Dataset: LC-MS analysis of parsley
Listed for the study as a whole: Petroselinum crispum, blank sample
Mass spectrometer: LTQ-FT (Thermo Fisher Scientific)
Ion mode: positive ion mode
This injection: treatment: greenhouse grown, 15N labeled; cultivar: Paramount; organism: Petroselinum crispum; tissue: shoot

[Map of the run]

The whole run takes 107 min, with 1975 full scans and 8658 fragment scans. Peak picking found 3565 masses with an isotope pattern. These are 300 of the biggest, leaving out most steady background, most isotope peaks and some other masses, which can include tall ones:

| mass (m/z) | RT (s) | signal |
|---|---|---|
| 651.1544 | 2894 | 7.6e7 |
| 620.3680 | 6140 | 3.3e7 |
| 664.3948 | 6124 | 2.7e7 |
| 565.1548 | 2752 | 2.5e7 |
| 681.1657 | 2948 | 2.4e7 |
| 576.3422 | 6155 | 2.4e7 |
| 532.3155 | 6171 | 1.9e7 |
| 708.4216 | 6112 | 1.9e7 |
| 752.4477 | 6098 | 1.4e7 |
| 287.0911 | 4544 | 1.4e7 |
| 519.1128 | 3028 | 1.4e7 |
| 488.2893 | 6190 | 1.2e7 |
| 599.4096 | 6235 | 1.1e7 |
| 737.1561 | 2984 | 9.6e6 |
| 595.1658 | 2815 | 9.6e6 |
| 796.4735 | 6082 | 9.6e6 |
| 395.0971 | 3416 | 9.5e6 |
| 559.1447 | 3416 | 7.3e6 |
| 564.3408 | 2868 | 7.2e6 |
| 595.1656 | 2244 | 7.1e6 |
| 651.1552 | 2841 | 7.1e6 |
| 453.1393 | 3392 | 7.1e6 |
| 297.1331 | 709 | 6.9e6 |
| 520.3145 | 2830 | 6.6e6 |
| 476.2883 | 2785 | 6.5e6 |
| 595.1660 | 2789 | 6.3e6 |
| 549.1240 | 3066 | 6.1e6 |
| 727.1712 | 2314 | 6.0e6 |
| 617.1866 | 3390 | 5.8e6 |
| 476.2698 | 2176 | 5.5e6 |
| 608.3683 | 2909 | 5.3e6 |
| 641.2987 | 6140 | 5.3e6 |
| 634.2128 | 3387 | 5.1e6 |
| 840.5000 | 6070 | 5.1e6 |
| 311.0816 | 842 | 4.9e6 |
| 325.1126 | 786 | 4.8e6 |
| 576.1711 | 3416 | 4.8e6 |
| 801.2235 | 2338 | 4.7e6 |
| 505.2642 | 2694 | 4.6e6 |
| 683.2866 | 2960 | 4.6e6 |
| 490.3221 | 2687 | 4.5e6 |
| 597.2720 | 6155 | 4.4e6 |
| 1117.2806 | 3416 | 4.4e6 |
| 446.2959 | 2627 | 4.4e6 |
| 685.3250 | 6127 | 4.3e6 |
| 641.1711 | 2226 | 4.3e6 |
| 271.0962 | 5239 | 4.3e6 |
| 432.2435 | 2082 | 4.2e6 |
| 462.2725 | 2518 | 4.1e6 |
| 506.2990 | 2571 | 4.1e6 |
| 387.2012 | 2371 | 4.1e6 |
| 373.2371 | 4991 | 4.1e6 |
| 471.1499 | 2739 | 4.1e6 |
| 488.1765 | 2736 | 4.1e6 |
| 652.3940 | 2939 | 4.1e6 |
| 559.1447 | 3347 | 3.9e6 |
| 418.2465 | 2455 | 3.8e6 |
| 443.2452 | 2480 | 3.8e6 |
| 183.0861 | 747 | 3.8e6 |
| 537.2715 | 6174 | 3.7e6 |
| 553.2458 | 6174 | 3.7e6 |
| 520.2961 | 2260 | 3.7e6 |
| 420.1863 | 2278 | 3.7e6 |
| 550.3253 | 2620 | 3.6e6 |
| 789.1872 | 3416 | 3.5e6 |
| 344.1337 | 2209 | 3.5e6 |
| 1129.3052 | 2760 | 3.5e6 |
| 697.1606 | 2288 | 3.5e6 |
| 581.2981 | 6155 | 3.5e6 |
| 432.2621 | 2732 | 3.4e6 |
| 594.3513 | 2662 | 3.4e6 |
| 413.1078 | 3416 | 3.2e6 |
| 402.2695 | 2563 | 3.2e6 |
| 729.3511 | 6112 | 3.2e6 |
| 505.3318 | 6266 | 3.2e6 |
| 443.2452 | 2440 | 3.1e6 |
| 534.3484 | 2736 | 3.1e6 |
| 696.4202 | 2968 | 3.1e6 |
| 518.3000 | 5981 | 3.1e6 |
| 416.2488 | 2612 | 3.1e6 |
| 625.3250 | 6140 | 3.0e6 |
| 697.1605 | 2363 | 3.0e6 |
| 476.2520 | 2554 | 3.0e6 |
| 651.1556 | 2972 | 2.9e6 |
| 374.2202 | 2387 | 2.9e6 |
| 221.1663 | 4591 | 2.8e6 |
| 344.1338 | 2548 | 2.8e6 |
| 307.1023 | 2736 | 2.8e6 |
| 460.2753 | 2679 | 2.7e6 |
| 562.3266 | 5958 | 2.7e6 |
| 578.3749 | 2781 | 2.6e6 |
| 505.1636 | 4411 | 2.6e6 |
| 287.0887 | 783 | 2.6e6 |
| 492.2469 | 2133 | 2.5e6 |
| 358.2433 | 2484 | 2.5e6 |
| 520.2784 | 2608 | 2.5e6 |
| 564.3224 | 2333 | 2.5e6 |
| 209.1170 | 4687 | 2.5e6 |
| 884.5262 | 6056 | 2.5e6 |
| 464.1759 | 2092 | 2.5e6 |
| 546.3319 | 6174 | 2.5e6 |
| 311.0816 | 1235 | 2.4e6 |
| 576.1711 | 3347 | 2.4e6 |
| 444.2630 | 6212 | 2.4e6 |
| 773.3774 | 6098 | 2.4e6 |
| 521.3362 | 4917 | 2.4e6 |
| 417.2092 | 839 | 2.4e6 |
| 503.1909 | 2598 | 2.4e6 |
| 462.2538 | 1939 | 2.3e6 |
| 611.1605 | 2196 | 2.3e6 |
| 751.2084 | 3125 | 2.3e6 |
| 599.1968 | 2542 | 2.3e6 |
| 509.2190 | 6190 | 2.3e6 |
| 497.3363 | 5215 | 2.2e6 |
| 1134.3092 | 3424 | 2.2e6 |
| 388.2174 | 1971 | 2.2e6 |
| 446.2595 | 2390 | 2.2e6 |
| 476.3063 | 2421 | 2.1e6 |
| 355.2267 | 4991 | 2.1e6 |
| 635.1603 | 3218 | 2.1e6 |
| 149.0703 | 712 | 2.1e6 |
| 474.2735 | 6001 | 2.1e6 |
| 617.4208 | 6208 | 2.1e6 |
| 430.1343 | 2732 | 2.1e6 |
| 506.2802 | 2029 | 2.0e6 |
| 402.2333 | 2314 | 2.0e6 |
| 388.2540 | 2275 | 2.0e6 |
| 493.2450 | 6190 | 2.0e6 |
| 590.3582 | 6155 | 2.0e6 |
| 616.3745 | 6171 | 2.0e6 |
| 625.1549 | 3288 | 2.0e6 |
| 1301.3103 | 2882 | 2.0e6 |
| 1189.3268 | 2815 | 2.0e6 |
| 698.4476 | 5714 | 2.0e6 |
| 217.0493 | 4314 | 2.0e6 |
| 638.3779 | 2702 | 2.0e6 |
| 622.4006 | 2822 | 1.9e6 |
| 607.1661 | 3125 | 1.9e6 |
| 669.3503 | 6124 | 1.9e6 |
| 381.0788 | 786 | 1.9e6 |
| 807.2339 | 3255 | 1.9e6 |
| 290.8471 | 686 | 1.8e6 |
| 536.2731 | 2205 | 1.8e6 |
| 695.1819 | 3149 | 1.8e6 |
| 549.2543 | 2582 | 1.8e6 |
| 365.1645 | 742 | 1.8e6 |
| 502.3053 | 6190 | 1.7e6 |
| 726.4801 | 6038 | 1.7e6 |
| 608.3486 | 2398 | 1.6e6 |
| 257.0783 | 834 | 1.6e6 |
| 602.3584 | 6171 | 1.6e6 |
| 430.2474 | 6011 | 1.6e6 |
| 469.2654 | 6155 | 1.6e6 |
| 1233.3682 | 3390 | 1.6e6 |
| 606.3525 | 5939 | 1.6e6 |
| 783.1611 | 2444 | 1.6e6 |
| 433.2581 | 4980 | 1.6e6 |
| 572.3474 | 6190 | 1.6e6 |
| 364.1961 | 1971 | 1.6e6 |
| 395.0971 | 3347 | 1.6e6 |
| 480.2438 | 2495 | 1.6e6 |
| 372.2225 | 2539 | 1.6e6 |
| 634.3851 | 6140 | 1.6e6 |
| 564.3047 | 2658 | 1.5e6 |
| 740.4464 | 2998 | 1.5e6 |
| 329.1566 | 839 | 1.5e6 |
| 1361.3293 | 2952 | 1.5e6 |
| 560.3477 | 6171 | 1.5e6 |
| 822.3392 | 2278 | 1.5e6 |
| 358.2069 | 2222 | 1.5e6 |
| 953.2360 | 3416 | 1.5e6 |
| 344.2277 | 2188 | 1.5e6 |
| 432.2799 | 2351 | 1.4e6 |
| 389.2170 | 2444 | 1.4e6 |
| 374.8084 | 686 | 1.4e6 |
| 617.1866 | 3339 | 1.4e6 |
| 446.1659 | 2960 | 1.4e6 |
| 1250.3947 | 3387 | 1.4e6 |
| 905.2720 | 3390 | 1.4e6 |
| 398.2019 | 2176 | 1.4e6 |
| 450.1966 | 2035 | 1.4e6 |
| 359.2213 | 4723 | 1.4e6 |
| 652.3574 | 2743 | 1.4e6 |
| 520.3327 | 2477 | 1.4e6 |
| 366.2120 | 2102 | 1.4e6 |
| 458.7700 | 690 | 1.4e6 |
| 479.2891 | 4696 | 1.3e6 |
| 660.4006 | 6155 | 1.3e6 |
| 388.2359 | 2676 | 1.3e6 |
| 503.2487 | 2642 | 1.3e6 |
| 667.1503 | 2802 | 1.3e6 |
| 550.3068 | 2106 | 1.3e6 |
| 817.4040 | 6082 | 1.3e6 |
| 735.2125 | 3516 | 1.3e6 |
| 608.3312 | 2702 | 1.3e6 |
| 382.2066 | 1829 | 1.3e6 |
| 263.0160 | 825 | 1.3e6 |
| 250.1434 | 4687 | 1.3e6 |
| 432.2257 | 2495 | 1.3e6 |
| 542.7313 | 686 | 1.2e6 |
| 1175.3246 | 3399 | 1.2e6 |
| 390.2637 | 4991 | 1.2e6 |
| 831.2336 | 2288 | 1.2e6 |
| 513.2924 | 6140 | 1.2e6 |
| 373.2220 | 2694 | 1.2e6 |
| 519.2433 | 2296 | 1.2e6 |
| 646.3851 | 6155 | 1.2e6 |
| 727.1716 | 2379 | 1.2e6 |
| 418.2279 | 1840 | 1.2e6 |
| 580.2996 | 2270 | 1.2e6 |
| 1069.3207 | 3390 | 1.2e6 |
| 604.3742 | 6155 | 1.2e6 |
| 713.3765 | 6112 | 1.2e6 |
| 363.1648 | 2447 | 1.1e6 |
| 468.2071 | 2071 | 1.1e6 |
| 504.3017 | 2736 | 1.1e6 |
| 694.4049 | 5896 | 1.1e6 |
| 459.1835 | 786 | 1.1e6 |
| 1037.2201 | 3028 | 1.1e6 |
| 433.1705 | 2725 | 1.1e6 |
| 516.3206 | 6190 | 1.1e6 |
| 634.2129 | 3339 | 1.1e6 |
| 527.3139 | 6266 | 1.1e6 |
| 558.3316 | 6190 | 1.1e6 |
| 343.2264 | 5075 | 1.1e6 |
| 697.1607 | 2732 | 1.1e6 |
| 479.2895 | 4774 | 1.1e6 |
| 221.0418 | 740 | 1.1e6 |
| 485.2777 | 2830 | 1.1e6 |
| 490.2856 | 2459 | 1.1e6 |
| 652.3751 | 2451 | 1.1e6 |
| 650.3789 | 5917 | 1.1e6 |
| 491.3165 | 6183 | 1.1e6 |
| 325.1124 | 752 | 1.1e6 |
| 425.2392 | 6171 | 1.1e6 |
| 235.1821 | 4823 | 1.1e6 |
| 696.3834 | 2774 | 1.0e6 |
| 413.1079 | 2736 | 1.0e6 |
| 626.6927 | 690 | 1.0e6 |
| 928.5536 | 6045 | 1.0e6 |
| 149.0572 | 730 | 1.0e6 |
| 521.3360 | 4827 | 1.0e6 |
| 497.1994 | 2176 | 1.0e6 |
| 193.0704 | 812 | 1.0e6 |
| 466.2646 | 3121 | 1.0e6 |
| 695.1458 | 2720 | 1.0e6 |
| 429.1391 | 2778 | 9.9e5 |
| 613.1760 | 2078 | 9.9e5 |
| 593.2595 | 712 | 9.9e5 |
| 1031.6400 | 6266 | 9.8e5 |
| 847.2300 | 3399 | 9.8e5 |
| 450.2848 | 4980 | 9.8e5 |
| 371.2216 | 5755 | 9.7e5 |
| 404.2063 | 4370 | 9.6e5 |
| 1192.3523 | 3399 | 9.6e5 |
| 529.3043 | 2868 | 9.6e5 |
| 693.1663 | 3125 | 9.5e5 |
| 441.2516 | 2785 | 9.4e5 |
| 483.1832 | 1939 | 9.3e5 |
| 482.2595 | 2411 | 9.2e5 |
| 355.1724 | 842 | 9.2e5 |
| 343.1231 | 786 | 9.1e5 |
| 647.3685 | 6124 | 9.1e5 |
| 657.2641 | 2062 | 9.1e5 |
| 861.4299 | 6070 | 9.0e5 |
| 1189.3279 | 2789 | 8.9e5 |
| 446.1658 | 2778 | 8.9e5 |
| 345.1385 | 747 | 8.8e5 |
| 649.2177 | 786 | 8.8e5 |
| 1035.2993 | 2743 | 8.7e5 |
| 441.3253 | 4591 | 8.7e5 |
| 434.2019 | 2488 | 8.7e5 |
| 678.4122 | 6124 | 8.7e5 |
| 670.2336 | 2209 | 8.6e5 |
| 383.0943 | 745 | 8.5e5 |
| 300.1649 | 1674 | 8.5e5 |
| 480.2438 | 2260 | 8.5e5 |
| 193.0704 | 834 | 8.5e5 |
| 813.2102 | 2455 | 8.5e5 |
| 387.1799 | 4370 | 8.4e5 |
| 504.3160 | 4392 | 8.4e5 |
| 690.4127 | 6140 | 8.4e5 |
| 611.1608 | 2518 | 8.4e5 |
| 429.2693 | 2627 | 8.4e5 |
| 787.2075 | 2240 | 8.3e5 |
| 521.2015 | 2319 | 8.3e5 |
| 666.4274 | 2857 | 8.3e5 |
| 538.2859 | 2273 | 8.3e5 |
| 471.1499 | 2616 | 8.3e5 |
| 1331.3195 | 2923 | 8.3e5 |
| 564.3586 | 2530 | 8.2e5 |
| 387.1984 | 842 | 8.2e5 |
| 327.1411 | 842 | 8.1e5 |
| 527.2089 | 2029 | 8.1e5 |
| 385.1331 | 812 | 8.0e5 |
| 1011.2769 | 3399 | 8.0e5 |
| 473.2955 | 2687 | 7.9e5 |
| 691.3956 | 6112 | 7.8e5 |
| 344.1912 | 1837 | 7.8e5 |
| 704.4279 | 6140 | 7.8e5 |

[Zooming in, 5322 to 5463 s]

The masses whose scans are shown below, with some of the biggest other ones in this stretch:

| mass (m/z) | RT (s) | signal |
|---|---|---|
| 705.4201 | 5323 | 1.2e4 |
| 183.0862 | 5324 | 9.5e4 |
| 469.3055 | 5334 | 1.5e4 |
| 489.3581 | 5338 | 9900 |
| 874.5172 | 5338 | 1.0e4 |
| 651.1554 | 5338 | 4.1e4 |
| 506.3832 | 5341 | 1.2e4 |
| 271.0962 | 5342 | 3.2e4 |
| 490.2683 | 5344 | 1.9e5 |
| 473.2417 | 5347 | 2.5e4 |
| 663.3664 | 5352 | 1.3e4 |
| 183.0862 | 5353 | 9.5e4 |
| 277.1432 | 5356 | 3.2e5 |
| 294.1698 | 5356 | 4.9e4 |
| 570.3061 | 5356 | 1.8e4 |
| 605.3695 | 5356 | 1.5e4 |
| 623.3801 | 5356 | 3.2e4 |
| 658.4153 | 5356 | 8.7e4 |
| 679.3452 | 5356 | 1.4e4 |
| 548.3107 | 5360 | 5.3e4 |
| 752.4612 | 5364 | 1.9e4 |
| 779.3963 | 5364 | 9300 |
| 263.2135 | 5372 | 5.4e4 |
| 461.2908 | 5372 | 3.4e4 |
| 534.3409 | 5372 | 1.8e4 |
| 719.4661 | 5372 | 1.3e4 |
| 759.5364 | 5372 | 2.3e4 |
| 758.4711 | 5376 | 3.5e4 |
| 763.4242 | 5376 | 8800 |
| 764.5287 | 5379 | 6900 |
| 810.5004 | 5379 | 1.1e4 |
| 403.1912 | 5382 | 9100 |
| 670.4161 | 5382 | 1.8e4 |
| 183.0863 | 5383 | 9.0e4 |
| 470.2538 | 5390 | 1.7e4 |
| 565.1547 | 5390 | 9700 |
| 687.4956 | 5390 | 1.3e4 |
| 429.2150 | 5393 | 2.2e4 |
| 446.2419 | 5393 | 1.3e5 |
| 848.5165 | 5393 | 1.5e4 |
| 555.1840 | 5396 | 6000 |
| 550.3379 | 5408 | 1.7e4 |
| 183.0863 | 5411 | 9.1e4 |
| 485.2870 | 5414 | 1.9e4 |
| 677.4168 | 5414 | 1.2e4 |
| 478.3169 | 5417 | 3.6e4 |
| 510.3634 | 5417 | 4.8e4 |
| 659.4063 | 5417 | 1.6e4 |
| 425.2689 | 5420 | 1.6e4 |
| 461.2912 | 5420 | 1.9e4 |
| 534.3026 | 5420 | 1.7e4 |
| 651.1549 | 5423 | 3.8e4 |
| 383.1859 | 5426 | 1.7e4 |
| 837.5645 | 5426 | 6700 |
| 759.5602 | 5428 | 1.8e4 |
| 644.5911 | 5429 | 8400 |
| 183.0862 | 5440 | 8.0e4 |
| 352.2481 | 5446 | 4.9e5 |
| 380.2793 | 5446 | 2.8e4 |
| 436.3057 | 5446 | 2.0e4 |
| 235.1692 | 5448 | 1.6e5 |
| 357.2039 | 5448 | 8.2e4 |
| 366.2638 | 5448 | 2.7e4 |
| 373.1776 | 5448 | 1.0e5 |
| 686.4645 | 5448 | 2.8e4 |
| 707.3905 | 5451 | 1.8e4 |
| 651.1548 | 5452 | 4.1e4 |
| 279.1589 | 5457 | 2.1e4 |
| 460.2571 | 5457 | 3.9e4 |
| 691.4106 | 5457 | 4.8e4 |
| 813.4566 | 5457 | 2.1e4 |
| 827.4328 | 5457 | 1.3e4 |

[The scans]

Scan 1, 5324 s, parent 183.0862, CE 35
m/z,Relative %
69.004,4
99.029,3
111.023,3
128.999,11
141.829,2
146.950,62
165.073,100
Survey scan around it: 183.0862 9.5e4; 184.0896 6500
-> Best ion formula, uncertain: C6H15O6+.

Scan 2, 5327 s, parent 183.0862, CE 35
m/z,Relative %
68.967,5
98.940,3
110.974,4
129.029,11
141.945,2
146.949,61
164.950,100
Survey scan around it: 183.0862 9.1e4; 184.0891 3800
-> Best ion formula, uncertain: C6H15O6+. This scan alone may not settle the call. Much of the strong signal is not assigned to this ion.

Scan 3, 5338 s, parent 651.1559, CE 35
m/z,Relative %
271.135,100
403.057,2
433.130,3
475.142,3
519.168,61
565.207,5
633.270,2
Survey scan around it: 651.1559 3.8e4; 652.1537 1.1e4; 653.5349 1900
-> Formula candidates: C21H37N2O17P2+ 0.33; C24H38NaO15P2+ 0.10.

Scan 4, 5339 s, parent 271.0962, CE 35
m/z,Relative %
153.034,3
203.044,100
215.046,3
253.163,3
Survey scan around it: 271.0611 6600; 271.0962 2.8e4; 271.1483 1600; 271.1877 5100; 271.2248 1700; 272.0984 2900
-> Best ion formula, uncertain: C16H15O4+. This scan alone may not settle the call. Much of the strong signal is not assigned to this ion.

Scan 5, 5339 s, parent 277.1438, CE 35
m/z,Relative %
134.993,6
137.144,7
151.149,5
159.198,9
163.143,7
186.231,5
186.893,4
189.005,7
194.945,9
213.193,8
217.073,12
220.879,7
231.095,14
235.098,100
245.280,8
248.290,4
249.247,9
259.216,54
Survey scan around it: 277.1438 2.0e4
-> Neutral losses: C3H6 to 235.098.

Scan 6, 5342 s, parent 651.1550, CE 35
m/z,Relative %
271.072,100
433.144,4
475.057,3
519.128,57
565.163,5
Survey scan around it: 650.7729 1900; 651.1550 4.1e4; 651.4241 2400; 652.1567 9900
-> Formula candidates: C23H32N4O16P+ 0.09.

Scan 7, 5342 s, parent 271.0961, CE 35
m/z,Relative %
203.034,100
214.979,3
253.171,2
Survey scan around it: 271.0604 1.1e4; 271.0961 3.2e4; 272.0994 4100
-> [M+H]+ of C16H14O4; best candidate, uncertain: Imperatorin, CC(C)=CCOc1c2occc2cc2ccc(=O)oc12. Class: Coumarins and derivatives.
Peak formulas, by exact mass: 203.034 C11H7O4+ (C5H8 lost)
Structure candidates for C16H14O4 [M+H]+, most likely first: Imperatorin, CC(C)=CCOc1c2occc2cc2ccc(=O)oc12, p=0.56 | isoimperatorin, CC(C)=CCOc1c2ccoc2cc2oc(=O)ccc12, p=0.15 | none of these, p=0.29

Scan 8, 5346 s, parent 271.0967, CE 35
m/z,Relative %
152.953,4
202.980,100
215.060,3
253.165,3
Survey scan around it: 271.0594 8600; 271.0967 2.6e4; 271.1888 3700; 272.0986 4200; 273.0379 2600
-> Best ion formula, uncertain: C16H15O4+. This scan alone may not settle the call. Much of the strong signal is not assigned to this ion.

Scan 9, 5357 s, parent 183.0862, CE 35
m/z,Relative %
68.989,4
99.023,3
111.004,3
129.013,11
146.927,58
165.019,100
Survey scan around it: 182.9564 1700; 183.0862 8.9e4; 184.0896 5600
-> Best ion formula, uncertain: C6H15O6+. Much of the strong signal is not assigned to this ion.

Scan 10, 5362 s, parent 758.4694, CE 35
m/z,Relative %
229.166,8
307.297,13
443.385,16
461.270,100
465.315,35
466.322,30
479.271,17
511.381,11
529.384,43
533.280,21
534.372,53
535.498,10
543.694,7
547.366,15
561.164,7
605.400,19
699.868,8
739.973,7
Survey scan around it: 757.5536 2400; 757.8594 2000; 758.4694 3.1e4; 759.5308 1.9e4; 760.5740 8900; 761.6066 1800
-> No confident match or formula.

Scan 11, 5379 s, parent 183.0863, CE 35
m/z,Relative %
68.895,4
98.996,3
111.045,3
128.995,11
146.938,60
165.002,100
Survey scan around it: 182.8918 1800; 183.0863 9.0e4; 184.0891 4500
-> Best ion formula, uncertain: C6H15O6+. Much of the strong signal is not assigned to this ion.

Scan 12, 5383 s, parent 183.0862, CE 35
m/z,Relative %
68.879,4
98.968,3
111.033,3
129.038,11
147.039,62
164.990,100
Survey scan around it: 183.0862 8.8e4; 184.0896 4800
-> Best ion formula, uncertain: C6H15O6+. This scan alone may not settle the call. Much of the strong signal is not assigned to this ion.

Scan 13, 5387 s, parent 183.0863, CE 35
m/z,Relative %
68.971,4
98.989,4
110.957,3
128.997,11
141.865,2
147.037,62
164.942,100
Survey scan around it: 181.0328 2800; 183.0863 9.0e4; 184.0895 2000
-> Best ion formula, uncertain: C6H15O6+. This scan alone may not settle the call. Much of the strong signal is not assigned to this ion.

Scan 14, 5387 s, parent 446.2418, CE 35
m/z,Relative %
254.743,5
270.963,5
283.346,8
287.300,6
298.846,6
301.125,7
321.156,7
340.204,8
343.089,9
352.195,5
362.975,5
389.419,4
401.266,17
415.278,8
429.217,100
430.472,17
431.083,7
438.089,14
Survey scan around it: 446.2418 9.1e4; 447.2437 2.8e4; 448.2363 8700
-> Formula candidates: C27H32N3O3+ 0.20.

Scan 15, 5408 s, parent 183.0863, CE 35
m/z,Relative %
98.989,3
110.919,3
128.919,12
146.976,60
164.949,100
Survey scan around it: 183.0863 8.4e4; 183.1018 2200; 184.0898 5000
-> Best ion formula, uncertain: C6H15O6+. Much of the strong signal is not assigned to this ion.

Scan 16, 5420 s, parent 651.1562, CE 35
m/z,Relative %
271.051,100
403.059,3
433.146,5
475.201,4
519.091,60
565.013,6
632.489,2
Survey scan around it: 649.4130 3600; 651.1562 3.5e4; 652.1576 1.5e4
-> Formula candidates: C21H37N2O17P2+ 0.34.

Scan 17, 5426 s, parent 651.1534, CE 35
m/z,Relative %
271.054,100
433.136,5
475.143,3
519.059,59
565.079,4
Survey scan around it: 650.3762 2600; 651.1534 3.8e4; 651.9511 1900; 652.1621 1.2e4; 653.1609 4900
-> Formula candidates: C22H36O20P+ 0.65. If right, neutral C22H35O20P, [M+H]+. Under C22H36O20P+: peaks explained: 565.079 C17H26O19P+, 519.059 C12H24O20P+, 433.136 C18H25O12+.

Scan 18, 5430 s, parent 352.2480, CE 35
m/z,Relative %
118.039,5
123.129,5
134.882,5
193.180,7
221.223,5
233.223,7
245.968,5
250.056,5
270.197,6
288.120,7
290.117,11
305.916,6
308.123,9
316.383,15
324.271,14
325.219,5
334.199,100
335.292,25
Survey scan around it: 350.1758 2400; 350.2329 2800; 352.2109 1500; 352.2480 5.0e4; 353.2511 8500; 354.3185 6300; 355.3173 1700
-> Best ion formula, uncertain: C20H34NO4+. Much of the strong signal is not assigned to this ion.

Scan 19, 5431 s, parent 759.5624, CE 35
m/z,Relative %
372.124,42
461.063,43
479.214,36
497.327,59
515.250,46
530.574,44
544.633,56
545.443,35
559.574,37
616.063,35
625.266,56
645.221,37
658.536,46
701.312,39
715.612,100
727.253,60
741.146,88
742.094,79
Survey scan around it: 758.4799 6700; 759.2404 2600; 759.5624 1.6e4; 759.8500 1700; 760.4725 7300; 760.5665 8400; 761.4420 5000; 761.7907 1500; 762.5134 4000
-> Unassigned.

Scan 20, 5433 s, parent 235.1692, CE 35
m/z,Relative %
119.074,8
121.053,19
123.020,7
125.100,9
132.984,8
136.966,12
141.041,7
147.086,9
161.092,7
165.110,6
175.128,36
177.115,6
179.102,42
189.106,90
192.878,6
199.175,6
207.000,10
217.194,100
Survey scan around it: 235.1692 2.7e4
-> Best ion formula, uncertain: C15H23O2+. This scan alone may not settle the call. Much of the strong signal is not assigned to this ion.

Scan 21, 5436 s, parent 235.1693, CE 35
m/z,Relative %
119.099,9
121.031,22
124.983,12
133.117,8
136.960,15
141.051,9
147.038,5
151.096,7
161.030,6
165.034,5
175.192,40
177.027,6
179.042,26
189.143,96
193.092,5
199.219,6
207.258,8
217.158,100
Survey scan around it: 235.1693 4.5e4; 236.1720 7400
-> Best ion formula, uncertain: C15H23O2+. Much of the strong signal is not assigned to this ion.

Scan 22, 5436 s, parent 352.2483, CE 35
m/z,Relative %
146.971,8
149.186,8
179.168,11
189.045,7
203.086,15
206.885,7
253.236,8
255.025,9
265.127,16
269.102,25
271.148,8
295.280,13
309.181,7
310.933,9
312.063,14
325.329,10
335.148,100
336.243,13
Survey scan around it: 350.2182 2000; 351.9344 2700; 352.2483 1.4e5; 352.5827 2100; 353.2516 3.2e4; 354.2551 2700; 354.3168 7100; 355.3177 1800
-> Best ion formula, uncertain: C20H34NO4+. Much of the strong signal is not assigned to this ion.

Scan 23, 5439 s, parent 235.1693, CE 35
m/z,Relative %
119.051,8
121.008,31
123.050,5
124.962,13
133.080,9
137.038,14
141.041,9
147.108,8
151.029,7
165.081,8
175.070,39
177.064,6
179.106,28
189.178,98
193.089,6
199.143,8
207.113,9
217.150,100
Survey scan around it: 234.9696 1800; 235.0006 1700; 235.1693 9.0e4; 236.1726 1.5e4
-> Best ion formula, uncertain: C15H23O2+. Much of the strong signal is not assigned to this ion.

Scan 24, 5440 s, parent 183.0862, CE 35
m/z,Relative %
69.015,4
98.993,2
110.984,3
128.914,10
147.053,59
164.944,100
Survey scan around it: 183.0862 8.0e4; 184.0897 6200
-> Best ion formula, uncertain: C6H15O6+. Much of the strong signal is not assigned to this ion.

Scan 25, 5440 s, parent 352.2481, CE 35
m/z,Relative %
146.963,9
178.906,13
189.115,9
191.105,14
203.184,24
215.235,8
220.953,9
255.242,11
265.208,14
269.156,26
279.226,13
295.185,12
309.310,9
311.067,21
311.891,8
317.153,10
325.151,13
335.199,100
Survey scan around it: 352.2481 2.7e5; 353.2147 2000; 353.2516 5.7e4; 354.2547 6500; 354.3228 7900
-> Best ion formula, uncertain: C20H34NO4+. Much of the strong signal is not assigned to this ion.

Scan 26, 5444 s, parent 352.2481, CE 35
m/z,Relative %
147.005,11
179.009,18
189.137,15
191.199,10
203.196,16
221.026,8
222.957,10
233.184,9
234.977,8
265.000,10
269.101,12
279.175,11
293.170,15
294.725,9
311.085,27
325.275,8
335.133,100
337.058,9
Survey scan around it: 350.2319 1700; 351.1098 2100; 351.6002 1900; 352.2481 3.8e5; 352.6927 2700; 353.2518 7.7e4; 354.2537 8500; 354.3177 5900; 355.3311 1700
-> Best ion formula, uncertain: C20H34NO4+. Much of the strong signal is not assigned to this ion.

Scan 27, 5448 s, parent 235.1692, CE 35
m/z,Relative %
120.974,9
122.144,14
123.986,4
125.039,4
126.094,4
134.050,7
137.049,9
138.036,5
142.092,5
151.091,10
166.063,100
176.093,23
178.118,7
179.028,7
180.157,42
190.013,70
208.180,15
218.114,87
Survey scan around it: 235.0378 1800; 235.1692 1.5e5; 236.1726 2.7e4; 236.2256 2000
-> Best ion formula, uncertain: C15H23O2+. This scan alone may not settle the call. Much of the strong signal is not assigned to this ion.

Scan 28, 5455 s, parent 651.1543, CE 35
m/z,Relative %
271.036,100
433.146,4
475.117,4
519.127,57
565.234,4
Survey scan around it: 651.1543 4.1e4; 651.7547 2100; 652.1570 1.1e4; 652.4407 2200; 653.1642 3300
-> Formula candidates: C23H32N4O16P+ 0.16.

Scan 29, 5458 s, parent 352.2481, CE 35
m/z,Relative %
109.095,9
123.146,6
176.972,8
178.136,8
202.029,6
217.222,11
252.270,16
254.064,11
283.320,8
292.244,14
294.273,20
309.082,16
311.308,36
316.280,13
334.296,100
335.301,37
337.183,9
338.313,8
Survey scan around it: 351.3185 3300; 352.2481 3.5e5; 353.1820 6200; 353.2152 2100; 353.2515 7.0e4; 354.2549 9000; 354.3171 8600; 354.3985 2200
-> Best ion formula, uncertain: C20H34NO4+. Much of the strong signal is not assigned to this ion.

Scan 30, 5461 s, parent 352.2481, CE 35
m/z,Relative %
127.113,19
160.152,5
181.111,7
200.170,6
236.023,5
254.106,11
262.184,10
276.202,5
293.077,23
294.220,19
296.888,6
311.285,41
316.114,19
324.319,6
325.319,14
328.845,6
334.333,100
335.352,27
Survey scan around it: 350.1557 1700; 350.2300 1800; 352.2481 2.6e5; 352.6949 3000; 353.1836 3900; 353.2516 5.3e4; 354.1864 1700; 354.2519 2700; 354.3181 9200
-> Best ion formula, uncertain: C20H34NO4+. Much of the strong signal is not assigned to this ion.

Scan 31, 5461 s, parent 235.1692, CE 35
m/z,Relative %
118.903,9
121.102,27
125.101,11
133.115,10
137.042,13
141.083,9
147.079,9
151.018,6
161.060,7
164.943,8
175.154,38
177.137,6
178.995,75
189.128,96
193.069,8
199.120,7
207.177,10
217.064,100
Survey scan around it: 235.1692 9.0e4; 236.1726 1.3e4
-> Best ion formula, uncertain: C15H23O2+. Much of the strong signal is not assigned to this ion.

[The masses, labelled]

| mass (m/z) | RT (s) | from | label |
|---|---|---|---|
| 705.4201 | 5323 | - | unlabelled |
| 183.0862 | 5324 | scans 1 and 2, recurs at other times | tentatively C6H15O6+ (perhaps background, or a peak's tail) |
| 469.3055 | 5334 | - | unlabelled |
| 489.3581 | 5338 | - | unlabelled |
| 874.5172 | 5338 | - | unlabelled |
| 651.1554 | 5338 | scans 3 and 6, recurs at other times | unlabelled (perhaps background, or a peak's tail) |
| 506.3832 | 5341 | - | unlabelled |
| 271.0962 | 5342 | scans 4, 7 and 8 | tentatively Imperatorin, C16H14O4 [M+H]+ |
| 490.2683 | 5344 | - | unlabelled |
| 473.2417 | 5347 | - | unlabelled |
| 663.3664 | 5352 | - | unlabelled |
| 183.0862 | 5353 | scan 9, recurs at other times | tentatively C6H15O6+ (the spectrum may be mixed) (perhaps background, or a peak's tail) |
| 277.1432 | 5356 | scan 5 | unlabelled |
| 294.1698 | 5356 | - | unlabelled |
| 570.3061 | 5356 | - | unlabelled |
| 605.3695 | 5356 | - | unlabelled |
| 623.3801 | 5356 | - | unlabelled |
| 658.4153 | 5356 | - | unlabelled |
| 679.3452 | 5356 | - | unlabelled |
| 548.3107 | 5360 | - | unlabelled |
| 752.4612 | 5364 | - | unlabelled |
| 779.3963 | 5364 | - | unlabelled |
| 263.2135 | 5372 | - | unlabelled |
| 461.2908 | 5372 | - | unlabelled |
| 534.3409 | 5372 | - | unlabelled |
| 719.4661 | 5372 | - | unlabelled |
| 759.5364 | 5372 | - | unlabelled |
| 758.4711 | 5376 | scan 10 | unlabelled |
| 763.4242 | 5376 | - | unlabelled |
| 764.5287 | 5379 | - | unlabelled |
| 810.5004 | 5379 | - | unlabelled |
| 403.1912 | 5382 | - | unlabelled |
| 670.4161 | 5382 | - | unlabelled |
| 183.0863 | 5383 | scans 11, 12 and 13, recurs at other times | tentatively C6H15O6+ (the spectrum may be mixed) (perhaps background, or a peak's tail) |
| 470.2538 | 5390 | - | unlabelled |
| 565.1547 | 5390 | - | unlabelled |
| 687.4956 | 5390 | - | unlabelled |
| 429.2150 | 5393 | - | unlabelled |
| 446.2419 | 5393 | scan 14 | unlabelled |
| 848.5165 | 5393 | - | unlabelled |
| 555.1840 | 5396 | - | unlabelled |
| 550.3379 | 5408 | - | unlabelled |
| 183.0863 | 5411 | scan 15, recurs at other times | tentatively C6H15O6+ (the spectrum may be mixed) (perhaps background, or a peak's tail) |
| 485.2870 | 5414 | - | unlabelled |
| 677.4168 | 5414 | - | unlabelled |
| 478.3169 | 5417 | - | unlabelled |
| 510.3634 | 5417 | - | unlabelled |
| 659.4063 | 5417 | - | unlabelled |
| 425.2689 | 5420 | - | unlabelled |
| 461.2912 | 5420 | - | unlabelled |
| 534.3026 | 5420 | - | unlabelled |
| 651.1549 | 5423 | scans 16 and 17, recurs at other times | unlabelled (perhaps background, or a peak's tail) |
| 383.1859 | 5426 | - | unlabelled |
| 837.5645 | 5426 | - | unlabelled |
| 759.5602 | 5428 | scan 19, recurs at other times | unlabelled (perhaps background, or a peak's tail) |
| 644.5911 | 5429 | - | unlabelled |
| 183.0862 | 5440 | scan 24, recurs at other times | tentatively C6H15O6+ (the spectrum may be mixed) (perhaps background, or a peak's tail) |
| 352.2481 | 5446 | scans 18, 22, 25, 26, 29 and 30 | tentatively C20H34NO4+ (the spectrum may be mixed), which with 357.2039, 373.1776, 686.4645 and 707.3905 fits [M+NH4]+ of C20H30O4 |
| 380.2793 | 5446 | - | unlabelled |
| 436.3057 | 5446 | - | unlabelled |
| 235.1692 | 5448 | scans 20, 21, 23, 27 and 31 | tentatively C15H23O2+ (the spectrum may be mixed) |
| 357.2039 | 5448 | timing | probably [M+Na]+ of the molecule that gives 352.2481 (tentatively C20H30O4) |
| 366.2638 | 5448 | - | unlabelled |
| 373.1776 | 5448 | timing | probably [M+K]+ of the molecule that gives 352.2481 (tentatively C20H30O4) |
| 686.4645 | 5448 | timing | probably [2M+NH4]+ of the molecule that gives 352.2481 (tentatively C20H30O4) |
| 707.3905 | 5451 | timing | probably [2M+K]+ of the molecule that gives 352.2481 (tentatively C20H30O4) |
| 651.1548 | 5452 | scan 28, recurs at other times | unlabelled (perhaps background, or a peak's tail) |
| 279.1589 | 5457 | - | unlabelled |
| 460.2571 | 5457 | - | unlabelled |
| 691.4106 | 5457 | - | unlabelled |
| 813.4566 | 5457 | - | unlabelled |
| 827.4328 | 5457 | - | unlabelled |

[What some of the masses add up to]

- At 5446 s, 5 masses probably come from one molecule, C20H30O4: 352.2481 [M+NH4]+, 357.2039 [M+Na]+, 373.1776 [M+K]+, 686.4645 [2M+NH4]+ and 707.3905 [2M+K]+.